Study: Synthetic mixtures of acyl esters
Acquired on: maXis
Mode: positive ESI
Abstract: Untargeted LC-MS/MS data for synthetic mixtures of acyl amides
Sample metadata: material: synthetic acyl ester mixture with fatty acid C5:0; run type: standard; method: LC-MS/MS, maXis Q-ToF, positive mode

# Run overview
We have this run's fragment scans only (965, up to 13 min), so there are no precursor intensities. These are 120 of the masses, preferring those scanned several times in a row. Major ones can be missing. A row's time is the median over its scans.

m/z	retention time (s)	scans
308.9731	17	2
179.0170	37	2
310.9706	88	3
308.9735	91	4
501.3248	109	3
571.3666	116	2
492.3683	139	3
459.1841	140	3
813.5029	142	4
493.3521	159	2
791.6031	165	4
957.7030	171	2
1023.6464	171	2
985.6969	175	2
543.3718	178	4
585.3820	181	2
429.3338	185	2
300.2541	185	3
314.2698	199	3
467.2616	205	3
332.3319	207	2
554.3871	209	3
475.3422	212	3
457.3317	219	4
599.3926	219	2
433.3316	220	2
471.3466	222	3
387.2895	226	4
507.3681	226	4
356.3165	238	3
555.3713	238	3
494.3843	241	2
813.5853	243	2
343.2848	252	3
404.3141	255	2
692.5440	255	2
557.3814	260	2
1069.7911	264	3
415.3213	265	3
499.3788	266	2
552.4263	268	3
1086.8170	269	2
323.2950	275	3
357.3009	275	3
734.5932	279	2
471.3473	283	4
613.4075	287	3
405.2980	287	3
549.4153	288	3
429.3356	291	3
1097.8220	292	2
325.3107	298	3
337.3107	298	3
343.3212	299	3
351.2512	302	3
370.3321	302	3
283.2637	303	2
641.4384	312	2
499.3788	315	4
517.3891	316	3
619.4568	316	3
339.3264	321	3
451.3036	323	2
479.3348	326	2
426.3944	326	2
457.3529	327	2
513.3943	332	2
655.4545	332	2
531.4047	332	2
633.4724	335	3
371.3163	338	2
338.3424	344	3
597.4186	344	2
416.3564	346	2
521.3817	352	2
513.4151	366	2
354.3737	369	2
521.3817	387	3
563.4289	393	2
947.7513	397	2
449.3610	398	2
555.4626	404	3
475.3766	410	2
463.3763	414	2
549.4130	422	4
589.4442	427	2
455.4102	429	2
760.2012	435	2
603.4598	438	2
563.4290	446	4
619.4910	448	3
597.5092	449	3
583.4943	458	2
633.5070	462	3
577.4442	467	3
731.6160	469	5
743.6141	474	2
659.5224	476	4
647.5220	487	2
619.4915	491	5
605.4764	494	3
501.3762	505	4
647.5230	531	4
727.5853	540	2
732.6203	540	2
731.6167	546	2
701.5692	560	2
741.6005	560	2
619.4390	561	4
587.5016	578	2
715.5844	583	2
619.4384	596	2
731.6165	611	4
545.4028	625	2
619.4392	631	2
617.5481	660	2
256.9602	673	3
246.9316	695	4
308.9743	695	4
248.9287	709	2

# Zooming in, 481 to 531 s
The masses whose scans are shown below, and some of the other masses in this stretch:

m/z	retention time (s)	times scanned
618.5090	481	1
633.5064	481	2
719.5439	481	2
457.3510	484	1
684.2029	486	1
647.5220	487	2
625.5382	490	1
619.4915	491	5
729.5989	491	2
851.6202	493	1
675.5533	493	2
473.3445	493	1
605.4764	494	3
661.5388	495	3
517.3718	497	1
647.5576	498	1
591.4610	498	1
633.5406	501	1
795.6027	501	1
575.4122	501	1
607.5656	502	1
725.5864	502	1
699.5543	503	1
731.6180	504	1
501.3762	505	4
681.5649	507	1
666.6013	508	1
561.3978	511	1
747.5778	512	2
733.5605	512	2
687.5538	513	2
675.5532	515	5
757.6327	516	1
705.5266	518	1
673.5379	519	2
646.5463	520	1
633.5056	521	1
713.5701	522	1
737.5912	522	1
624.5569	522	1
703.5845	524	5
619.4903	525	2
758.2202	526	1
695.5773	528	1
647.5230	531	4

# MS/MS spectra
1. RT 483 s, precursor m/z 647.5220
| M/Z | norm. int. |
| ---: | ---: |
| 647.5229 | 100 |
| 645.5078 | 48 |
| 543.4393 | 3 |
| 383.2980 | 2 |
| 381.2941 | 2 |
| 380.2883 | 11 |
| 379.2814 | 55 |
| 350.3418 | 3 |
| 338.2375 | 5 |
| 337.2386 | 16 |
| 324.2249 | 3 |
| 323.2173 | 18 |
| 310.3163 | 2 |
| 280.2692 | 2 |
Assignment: Tentative composition C38H72NaO6+.
Annotated peaks:
323.2173: C17H32NaO4+
379.2814: C21H40NaO4+
647.5229: C38H72NaO6+ precursor

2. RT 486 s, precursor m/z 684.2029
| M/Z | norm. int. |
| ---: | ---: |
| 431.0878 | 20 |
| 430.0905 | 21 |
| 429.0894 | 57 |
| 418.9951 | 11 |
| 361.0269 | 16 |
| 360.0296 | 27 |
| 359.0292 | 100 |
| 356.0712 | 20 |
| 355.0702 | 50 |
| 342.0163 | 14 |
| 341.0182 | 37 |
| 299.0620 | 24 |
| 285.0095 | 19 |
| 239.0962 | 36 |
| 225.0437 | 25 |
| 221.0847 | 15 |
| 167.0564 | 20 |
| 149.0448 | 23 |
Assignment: Likely siloxane background ion. A better scan would help confirm this.

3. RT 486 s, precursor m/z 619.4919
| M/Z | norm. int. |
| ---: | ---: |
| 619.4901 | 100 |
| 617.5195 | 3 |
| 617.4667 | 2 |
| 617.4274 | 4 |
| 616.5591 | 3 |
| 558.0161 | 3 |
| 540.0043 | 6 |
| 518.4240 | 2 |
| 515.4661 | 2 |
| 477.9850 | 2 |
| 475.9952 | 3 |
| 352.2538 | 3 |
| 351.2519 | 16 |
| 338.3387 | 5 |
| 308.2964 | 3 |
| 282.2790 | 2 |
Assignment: Tentative composition C36H68NaO6+. A better scan would help confirm this.

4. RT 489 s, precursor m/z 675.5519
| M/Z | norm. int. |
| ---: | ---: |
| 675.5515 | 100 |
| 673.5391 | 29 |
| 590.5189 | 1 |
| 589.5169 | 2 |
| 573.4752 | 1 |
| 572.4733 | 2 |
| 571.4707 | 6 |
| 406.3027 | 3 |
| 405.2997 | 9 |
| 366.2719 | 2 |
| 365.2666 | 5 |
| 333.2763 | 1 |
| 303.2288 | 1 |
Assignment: Tentative composition C40H76NaO6+.

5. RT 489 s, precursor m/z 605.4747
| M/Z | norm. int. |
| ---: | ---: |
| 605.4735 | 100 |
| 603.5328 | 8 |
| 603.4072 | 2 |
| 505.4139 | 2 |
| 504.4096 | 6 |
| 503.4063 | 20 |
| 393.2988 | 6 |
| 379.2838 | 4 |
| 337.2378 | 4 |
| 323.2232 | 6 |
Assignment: Tentative composition C35H66NaO6+.
Annotated peaks:
337.2378: C20H33O4+
379.2838: C23H39O4+
393.2988: C24H41O4+
605.4735: C35H66NaO6+ precursor

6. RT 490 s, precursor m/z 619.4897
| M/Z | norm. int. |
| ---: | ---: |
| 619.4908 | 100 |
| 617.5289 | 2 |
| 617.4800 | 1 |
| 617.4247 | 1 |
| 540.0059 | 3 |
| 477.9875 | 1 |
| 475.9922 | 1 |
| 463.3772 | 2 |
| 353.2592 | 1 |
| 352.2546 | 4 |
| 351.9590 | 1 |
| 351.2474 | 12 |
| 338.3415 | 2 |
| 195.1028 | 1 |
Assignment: Tentative composition C36H68NaO6+. A better scan would help confirm this.

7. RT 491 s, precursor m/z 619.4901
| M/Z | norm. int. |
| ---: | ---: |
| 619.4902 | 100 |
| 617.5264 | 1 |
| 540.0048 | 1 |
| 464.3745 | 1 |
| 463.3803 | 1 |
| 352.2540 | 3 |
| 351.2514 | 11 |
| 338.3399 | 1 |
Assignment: Tentative composition C36H68NaO6+. A better scan would help confirm this.

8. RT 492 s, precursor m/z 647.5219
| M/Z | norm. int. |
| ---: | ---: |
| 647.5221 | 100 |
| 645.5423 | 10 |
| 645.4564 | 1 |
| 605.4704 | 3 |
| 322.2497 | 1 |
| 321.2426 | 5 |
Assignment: Tentative composition C38H72NaO6+. A better scan would help confirm this.

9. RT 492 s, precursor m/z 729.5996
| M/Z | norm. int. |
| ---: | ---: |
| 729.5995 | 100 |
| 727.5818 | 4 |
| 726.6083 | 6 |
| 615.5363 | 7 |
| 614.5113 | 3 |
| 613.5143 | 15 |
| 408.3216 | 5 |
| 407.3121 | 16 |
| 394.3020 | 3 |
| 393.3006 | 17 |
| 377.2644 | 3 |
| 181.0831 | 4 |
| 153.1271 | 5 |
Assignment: Candidate ion formulas, none certain: C41H81N2O8+ 0.60. Under C41H81N2O8+: fragment formulas: 615.5363 C40H71O4+, 614.5113 C39H68NO4+, 613.5143 C35H69N2O6+, 407.3121 C20H43N2O6+, 393.3006 C24H41O4+, 377.2644 C18H37N2O6+, 153.1271 C10H17O+.

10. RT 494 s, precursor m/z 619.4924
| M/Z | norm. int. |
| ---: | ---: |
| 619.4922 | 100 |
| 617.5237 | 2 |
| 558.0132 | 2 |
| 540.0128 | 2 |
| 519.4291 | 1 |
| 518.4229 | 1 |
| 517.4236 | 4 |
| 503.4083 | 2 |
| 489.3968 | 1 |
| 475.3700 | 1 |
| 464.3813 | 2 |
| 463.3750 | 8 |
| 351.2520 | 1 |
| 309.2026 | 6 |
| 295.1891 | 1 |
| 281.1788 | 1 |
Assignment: Tentative composition C36H68NaO6+. A better scan would help confirm this.
Annotated peaks:
295.1891: C17H27O4+
309.2026: C16H30NaO4+
351.2520: C21H35O4+
463.3750: C27H52NaO4+
503.4083: C30H56NaO4+
619.4922: C36H68NaO6+ precursor

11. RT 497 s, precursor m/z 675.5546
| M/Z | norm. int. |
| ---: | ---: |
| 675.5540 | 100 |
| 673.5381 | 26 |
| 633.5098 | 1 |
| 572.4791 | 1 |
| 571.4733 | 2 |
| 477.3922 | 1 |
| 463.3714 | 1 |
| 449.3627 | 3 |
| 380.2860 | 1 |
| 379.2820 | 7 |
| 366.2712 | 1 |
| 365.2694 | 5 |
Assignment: Tentative composition C42H75O6+. A better scan would help confirm this.

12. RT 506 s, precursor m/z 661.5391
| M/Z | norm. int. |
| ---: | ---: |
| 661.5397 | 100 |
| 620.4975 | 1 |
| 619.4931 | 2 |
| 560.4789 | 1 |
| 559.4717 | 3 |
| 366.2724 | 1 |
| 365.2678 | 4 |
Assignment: Tentative composition C39H74NaO6+.
Annotated peaks:
365.2678: C22H37O4+
559.4717: C36H63O4+
661.5397: C39H74NaO6+ precursor

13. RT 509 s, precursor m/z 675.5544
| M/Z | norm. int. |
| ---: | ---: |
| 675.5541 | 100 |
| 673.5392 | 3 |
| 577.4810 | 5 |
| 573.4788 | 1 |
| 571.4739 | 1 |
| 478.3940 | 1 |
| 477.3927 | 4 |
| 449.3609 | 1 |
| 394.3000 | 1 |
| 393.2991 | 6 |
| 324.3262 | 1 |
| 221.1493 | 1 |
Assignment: Tentative composition C42H75O6+.
Annotated peaks:
393.2991: C24H41O4+
449.3609: C28H49O4+
477.3927: C30H53O4+
577.4810: C36H65O5+
675.5541: C42H75O6+ precursor

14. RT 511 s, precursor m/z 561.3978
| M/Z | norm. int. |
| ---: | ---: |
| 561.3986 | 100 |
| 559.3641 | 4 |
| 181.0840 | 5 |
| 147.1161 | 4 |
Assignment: Tentative composition C28H58NaO9+.
Chance of each structure for C28H58O9 [M+Na]+:
Octaethylene glycol monododecyl ether, CCCCCCCCCCCCOCCOCCOCCOCCOCCOCCOCCOCCO, p=0.28
not listed, p=0.72
Annotated peaks:
147.1161: C11H15+
561.3986: C28H58NaO9+ precursor

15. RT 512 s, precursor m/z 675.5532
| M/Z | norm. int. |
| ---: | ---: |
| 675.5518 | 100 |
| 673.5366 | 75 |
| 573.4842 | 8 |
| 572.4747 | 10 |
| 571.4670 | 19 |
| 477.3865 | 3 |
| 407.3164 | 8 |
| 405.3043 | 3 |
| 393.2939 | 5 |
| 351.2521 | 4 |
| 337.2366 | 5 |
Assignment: Tentative composition C40H76NaO6+.

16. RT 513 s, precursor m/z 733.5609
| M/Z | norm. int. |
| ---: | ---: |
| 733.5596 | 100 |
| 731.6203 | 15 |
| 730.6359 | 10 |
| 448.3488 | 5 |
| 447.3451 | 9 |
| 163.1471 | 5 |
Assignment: Tentative composition C42H78NaO8+. Another ion of the same compound would help confirm this.

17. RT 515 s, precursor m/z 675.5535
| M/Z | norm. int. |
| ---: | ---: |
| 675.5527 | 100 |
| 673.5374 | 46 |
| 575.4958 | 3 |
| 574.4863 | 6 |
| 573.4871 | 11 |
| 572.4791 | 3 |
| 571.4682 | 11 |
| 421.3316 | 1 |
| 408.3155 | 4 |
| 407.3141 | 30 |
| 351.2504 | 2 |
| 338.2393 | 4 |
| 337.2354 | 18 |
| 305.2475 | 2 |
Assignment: Tentative composition C40H76NaO6+.
Annotated peaks:
305.2475: C20H33O2+
351.2504: C19H36NaO4+
571.4682: C35H64NaO4+
573.4871: C37H65O4+
675.5527: C40H76NaO6+ precursor

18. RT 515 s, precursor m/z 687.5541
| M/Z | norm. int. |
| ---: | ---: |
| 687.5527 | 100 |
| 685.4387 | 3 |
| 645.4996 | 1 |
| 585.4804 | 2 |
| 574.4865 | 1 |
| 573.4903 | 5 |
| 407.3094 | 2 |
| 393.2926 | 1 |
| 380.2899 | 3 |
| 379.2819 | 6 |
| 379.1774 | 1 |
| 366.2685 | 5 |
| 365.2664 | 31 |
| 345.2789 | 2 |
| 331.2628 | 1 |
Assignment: Tentative composition C41H76NaO6+. Another ion of the same compound would help confirm this.
Annotated peaks:
331.2628: C22H35O2+
345.2789: C23H37O2+
687.5527: C41H76NaO6+ precursor

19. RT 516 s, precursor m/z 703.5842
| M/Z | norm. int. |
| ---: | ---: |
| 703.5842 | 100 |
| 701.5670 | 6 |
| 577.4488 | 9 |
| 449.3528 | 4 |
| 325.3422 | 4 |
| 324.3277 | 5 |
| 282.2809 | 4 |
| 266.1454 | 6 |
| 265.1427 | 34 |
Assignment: Tentative composition C42H80NaO6+.

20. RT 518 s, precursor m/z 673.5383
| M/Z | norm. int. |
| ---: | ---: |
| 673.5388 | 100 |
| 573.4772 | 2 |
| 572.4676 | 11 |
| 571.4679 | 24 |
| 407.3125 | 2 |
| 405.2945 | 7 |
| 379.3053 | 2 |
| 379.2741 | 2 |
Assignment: Tentative composition C40H74NaO6+. A better scan would help confirm this.
Annotated peaks:
379.3053: C20H43O6+
407.3125: C23H44NaO4+
571.4679: C35H64NaO4+
673.5388: C40H74NaO6+ precursor

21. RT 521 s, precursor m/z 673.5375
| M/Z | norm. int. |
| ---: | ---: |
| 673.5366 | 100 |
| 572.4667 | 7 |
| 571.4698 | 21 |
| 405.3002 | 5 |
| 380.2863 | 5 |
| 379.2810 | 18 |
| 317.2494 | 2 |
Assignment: Tentative composition C40H74NaO6+. A better scan would help confirm this.
Annotated peaks:
379.2810: C21H40NaO4+
405.3002: C25H41O4+
673.5366: C40H74NaO6+ precursor

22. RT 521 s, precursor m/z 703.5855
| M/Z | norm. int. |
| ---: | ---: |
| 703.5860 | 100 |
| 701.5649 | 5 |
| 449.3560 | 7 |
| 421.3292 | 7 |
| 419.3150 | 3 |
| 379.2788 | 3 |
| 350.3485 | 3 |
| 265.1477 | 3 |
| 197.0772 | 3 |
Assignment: Tentative composition C42H80NaO6+.

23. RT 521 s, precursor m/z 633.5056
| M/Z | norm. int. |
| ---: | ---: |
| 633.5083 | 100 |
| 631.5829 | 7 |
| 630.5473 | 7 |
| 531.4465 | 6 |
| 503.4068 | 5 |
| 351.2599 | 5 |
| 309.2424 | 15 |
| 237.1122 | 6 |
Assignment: Tentative composition C37H70NaO6+. A better scan would help confirm this.
Annotated peaks:
237.1122: C13H17O4+
309.2424: C19H33O3+
503.4068: C30H56NaO4+
633.5083: C37H70NaO6+ precursor

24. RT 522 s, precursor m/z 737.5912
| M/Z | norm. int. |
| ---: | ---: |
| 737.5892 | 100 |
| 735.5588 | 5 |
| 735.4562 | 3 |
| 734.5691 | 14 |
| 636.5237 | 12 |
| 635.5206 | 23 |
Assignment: Tentative composition C42H82NaO8+.

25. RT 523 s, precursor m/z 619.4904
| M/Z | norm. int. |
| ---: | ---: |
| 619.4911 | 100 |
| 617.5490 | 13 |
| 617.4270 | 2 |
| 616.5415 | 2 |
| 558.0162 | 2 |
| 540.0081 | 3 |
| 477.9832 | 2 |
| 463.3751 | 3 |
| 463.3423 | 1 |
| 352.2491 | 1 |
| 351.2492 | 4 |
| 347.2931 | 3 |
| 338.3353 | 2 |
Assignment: Tentative composition C36H68NaO6+. A better scan would help confirm this.

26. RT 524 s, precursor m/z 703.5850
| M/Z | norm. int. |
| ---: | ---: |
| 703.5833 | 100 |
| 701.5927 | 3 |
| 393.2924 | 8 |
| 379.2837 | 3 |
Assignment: Tentative composition C42H80NaO6+. A better scan would help confirm this.

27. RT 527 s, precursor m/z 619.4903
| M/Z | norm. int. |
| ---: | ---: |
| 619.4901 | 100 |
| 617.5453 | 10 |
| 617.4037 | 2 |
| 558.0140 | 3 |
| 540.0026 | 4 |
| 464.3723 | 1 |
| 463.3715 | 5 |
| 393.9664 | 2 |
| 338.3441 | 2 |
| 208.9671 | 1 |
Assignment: Tentative composition C36H68NaO6+. A better scan would help confirm this.

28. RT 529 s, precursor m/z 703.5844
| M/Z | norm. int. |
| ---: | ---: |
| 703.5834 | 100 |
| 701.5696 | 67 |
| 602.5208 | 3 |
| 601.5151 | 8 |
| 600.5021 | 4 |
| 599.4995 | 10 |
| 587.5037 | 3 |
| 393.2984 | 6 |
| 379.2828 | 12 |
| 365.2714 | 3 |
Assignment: Tentative composition C42H80NaO6+. A better scan would help confirm this.

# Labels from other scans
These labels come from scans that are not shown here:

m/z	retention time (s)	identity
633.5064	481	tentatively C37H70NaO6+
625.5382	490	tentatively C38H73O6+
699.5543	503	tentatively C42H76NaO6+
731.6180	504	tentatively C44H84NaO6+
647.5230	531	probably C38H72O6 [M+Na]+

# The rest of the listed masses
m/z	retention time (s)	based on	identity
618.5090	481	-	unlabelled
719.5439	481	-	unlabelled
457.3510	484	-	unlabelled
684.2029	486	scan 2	probably a siloxane background ion
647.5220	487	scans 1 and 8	tentatively C38H72NaO6+
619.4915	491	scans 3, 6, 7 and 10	tentatively C36H68NaO6+
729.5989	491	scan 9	unlabelled
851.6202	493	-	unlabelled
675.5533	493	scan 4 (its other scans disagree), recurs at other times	tentatively C40H76NaO6+ (perhaps background, or a peak's tail)
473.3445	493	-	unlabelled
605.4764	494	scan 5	tentatively C35H66NaO6+
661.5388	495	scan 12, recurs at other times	tentatively C39H74NaO6+ (perhaps background, or a peak's tail)
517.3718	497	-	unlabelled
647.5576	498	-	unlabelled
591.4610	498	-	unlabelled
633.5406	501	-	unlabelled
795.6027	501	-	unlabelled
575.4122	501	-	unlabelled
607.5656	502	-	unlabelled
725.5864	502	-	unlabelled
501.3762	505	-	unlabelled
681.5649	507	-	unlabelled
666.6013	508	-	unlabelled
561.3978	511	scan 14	tentatively C28H58NaO9+
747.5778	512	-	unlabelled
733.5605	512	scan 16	tentatively C42H78NaO8+
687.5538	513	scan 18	tentatively C41H76NaO6+
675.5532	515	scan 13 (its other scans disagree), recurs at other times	tentatively C42H75O6+ (perhaps background, or a peak's tail)
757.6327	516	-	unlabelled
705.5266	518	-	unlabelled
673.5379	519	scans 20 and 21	tentatively C40H74NaO6+
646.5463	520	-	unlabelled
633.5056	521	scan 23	tentatively C37H70NaO6+
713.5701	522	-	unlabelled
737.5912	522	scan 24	tentatively C42H82NaO8+
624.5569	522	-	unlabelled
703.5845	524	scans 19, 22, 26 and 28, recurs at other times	tentatively C42H80NaO6+ (perhaps background, or a peak's tail)
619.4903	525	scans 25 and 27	tentatively C36H68NaO6+
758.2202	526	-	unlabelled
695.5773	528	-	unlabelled